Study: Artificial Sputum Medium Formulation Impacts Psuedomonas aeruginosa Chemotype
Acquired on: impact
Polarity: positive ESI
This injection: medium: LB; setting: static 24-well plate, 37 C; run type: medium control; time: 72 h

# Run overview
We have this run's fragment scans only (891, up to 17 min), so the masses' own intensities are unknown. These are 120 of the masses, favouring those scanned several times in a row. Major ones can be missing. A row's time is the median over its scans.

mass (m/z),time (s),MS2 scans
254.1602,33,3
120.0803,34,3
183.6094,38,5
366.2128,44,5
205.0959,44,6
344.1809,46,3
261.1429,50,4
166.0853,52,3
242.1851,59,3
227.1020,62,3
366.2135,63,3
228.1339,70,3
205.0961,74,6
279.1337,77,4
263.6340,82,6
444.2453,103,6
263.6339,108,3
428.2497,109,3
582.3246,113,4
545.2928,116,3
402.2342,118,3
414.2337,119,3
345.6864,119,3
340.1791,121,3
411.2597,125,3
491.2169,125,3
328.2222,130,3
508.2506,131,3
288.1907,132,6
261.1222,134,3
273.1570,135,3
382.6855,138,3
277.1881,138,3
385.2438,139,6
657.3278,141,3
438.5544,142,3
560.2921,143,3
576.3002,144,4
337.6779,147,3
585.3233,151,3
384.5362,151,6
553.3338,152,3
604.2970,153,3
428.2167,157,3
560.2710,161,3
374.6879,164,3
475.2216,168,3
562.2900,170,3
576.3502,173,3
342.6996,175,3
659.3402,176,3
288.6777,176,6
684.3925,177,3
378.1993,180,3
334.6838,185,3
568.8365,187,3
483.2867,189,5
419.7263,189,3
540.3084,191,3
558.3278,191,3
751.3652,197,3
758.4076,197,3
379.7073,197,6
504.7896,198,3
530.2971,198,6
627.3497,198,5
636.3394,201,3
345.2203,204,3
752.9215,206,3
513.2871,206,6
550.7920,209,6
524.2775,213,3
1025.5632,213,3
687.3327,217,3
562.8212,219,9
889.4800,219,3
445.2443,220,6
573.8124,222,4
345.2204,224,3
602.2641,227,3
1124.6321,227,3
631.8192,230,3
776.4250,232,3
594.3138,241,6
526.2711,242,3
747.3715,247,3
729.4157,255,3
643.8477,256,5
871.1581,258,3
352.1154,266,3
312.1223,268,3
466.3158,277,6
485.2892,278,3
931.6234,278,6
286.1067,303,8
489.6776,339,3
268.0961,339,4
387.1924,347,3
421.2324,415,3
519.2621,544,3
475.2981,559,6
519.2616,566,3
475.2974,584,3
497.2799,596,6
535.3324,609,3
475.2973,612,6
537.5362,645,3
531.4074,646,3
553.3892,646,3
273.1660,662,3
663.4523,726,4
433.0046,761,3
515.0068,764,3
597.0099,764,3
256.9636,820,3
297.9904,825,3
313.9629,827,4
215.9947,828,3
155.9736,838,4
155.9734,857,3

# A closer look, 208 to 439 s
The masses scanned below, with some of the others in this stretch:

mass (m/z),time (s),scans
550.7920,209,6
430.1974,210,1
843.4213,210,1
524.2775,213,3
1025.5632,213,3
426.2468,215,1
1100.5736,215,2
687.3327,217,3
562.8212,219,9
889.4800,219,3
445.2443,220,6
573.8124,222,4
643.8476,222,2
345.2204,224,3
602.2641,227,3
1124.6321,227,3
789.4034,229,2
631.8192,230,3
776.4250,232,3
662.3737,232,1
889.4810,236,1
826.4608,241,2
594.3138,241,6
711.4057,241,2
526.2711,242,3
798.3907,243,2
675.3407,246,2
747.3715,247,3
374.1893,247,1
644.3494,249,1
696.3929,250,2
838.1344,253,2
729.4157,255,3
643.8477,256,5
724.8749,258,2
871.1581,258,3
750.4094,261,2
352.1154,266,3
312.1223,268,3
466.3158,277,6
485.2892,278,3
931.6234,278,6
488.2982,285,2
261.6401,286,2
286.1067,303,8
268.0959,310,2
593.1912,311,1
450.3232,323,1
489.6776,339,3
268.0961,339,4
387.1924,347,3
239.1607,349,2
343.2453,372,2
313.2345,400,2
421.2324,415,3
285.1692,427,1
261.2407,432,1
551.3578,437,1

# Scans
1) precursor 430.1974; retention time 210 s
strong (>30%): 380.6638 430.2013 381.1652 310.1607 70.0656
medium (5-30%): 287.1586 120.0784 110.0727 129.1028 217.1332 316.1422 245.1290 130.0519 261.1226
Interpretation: Small ions: 129.1028 C6H13N2O+, 70.0656 C4H8N+. Often a marker: 70.0656 (proline immonium); isomers are possible. No formula scored well. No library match.

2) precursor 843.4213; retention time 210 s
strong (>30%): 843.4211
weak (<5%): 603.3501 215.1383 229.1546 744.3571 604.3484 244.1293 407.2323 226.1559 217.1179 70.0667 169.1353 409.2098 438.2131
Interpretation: Likely formula C38H60N8O12 ([M+Na]+, ion C38H60N8NaO12+). Another ion of the same compound would help confirm this.
Annotated peaks:
843.4211 C38H60N8NaO12+ precursor
215.1383 C10H19N2O3+

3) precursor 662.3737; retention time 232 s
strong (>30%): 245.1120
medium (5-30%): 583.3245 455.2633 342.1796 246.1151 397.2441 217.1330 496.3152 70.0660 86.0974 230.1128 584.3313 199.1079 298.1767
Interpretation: Small ions: 86.0974 C5H12N+, 70.0660 C4H8N+. No formula scored well. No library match.

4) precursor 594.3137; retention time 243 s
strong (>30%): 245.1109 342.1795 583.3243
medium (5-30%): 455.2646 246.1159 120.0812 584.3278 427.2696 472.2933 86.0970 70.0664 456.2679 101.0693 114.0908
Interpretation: Small ions: 120.0812 C8H10N+, 86.0970 C5H12N+. Often a marker: 120.0812 (phenylalanine immonium); isomers are possible. No formula scored well. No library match.

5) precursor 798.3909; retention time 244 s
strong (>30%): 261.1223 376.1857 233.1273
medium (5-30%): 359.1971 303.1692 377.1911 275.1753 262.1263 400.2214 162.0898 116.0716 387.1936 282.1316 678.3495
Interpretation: Likely formula C40H55N5O12 ([M+H]+, ion C40H56N5O12+).
Possible structures for C40H55N5O12 [M+H]+ (probability):
CC(C)CC(NC(=O)C(Cc1ccccc1)NCC(=O)C(O)C(O)C(O)CO)C(=O)N1CCCC1C(=O)NC(Cc1ccc(O)cc1)C(=O)N1CCCC1C(=O)O (in silico): 11%
none of these: 89%
Annotated peaks:
376.1857 C19H26N3O5+
303.1692 C17H23N2O3+
275.1753 C16H23N2O2+
261.1223 C14H17N2O3+
233.1273 C13H17N2O2+
116.0716 C5H10NO2+

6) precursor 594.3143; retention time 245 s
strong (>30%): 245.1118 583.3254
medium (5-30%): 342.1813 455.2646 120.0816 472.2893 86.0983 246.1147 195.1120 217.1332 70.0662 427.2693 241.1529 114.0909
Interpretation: Ion formula probably C27H48NO13+. The call may need more than this one scan. Some main peaks are unassigned, so the spectrum may be mixed.

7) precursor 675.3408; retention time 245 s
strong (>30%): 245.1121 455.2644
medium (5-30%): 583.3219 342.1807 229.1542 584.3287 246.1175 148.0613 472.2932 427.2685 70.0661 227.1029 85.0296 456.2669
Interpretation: Small ions: 70.0661 C4H8N+. No formula scored well. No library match.

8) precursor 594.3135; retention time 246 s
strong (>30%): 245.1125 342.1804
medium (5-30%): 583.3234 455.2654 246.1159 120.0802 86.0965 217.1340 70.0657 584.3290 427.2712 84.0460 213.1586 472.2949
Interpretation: Small ions: 120.0802 C8H10N+, 86.0965 C5H12N+, 70.0657 C4H8N+. Often a marker: 120.0802 (phenylalanine immonium); isomers are possible. No formula scored well. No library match.

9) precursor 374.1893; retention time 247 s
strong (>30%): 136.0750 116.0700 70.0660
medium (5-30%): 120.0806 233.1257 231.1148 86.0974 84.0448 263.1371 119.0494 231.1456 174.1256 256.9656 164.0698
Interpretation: Small ions: 120.0806 C8H10N+, 116.0700 C5H10NO2+, 86.0974 C5H12N+, 84.0448 C4H6NO+, 70.0660 C4H8N+. Often a marker: 120.0806 (phenylalanine immonium), 86.0974 (leucine or isoleucine immonium), 84.0448 (glutamate or glutamine fragment); isomers are possible. No formula scored well. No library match.

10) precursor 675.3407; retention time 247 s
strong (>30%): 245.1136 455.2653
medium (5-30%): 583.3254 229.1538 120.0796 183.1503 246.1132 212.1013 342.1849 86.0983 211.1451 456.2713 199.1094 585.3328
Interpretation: No formula scored well. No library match.

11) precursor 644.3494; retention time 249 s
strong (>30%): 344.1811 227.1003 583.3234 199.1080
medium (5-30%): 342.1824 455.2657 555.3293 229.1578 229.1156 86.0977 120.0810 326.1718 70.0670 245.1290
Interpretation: Small ions: 120.0810 C8H10N+. Often a marker: 120.0810 (phenylalanine immonium); isomers are possible. No formula scored well. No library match.

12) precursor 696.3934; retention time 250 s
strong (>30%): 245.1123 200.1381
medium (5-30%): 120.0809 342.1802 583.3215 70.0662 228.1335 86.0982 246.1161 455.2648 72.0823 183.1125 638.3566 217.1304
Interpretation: Small ions: 120.0809 C8H10N+, 70.0662 C4H8N+. Often a marker: 120.0809 (phenylalanine immonium), 70.0662 (proline immonium); isomers are possible. No formula scored well. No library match.

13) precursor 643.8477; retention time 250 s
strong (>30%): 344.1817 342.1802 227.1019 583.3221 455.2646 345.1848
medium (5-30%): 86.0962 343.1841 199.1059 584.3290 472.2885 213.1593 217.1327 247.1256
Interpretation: Small ions: 86.0962 C5H12N+. Often a marker: 86.0962 (leucine or isoleucine immonium); isomers are possible. No formula scored well. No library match.

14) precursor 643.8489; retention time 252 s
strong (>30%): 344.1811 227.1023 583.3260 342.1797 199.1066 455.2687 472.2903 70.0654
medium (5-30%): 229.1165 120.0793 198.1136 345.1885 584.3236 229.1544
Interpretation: Small ions: 70.0654 C4H8N+. Often a marker: 70.0654 (proline immonium); isomers are possible. No formula scored well. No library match.

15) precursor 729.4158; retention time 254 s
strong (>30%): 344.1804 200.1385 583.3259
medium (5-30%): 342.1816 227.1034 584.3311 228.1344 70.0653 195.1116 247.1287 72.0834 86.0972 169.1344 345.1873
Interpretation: Small ions: 169.1344 C9H17N2O+, 86.0972 C5H12N+, 70.0653 C4H8N+. Often a marker: 86.0972 (leucine or isoleucine immonium), 70.0653 (proline immonium); isomers are possible. No formula scored well. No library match.

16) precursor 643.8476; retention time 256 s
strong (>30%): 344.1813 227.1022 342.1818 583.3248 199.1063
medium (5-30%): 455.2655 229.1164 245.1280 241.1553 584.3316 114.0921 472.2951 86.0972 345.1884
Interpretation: Small ions: 114.0921 C6H12NO+, 86.0972 C5H12N+. No formula scored well. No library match.

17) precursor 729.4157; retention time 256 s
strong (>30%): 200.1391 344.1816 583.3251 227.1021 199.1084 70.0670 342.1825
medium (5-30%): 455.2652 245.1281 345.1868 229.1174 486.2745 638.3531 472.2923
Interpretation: Losses from the precursor: C3H9NO2 to 638.3531. No formula scored well. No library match.

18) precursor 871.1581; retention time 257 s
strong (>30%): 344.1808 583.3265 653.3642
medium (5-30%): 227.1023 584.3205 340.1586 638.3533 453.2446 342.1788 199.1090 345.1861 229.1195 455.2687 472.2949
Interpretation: No formula scored well. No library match.

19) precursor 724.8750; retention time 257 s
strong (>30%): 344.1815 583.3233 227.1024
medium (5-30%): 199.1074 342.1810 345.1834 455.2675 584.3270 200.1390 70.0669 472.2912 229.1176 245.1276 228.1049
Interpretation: No formula scored well. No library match.

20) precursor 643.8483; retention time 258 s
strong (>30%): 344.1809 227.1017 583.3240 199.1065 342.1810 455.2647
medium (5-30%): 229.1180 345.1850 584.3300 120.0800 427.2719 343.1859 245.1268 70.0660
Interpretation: Small ions: 70.0660 C4H8N+. No formula scored well. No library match.

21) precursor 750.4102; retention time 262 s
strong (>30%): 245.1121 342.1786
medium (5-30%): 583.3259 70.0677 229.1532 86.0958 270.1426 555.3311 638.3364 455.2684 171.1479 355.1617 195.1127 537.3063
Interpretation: Small ions: 86.0958 C5H12N+. Often a marker: 86.0958 (leucine or isoleucine immonium); isomers are possible. No formula scored well. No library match.

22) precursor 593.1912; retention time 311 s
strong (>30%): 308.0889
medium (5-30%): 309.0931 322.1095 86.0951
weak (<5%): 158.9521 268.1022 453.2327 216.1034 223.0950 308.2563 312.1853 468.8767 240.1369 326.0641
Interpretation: [2M+Na]+ of C16H15NO4, probably Coumarin 343, O=C(O)c1cc2cc3c4c(c2oc1=O)CCCN4CCC3. Another ion of the same compound would help confirm this.
Annotated peaks:
86.0951 C5H12N+

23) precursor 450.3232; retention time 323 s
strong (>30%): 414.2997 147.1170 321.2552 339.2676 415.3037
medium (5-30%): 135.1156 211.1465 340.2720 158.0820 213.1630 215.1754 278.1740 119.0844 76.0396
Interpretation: [M+H]+ of C26H43NO5; best candidate, uncertain: glycodeoxycholic acid, CC(CCC(=O)NCC(=O)O)C1CCC2C3CCC4CC(O)CCC4(C)C3CC(O)C12C.
Possible structures for C26H43NO5 [M+H]+ (probability):
glycodeoxycholic acid, CC(CCC(=O)NCC(=O)O)C1CCC2C3CCC4CC(O)CCC4(C)C3CC(O)C12C: 64%
Glycoursodeoxycholic acid, CC(CCC(=O)NCC(=O)O)C1CCC2C3C(O)CC4CC(O)CCC4(C)C3CCC12C: 5%
none of these: 31%
Annotated peaks:
414.2997 C26H40NO3+
339.2676 C24H35O+
321.2552 C24H33+
278.1740 C16H24NO3+
213.1630 C16H21+
211.1465 C16H19+
158.0820 C7H12NO3+
147.1170 C11H15+
135.1156 C10H15+
119.0844 C9H11+
76.0396 C2H6NO2+

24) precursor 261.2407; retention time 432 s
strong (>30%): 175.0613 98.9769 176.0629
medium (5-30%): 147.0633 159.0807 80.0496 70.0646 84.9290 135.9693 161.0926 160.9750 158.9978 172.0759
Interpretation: No formula scored well. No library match.

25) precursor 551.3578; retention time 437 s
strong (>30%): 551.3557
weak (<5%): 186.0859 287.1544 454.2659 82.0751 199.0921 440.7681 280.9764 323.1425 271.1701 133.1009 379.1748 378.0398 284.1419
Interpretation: Ion formula probably C29H52NaO8+. Another ion of the same compound would help confirm this.

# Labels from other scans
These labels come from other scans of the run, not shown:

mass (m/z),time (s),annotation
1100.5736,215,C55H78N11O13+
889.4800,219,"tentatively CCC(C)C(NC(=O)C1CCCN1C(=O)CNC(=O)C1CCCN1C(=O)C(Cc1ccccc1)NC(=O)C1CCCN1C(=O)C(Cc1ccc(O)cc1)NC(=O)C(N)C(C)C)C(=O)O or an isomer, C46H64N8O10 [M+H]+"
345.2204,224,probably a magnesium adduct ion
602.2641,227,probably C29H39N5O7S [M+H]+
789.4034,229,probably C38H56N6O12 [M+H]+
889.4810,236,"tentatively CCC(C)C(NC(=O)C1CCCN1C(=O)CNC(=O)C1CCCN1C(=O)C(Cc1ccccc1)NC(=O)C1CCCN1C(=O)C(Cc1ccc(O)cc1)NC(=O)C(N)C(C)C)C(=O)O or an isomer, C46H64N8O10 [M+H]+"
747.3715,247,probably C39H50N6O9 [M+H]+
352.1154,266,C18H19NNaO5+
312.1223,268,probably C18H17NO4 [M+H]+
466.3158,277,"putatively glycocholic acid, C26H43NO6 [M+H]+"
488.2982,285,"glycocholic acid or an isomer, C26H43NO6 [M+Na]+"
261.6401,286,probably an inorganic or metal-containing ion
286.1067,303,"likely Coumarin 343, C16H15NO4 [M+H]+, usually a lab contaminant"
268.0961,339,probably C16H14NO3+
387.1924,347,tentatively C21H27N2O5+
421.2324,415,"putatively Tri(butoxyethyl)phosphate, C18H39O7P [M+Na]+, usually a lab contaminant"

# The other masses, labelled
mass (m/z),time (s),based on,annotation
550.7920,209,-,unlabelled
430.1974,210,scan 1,unlabelled
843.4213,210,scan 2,probably C38H60N8O12 [M+Na]+
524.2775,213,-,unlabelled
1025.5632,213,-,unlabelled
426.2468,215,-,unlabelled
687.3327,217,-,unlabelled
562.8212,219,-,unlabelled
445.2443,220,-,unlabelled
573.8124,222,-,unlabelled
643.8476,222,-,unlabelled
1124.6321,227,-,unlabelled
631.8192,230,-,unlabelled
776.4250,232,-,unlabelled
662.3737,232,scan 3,unlabelled
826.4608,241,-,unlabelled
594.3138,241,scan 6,tentatively C27H48NO13+ (the spectrum may be mixed)
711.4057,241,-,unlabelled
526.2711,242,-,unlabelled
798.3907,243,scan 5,probably C40H55N5O12 [M+H]+
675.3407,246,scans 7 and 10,unlabelled
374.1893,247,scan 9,unlabelled
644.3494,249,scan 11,unlabelled
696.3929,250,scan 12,unlabelled
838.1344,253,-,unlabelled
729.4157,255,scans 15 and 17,unlabelled
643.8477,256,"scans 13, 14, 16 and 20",unlabelled
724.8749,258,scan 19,unlabelled
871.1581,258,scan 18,unlabelled
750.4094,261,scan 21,unlabelled
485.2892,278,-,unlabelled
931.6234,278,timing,probably [2M+H]+ of the molecule that gives 466.3158 (putatively glycocholic acid)
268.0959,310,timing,"probably [M+H-H2O]+ of the molecule that gives 593.1912 (likely Coumarin 343), usually a lab contaminant"
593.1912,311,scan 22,"likely Coumarin 343, C16H15NO4 [2M+Na]+, usually a lab contaminant"
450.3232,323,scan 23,"tentatively glycodeoxycholic acid, C26H43NO5 [M+H]+"
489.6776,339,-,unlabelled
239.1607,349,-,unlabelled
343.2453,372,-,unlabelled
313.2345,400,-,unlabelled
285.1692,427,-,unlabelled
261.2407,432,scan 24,unlabelled
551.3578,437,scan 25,tentatively C29H52NaO8+

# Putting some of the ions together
- At 277 s, 2 masses probably come from one molecule, putatively glycocholic acid (C26H43NO6): 466.3158 [M+H]+ and 931.6234 [2M+H]+.
- At 311 s, 2 masses probably come from one molecule, likely Coumarin 343 (C16H15NO4), usually a lab contaminant: 593.1912 [2M+Na]+ and 268.0959 [M+H-H2O]+.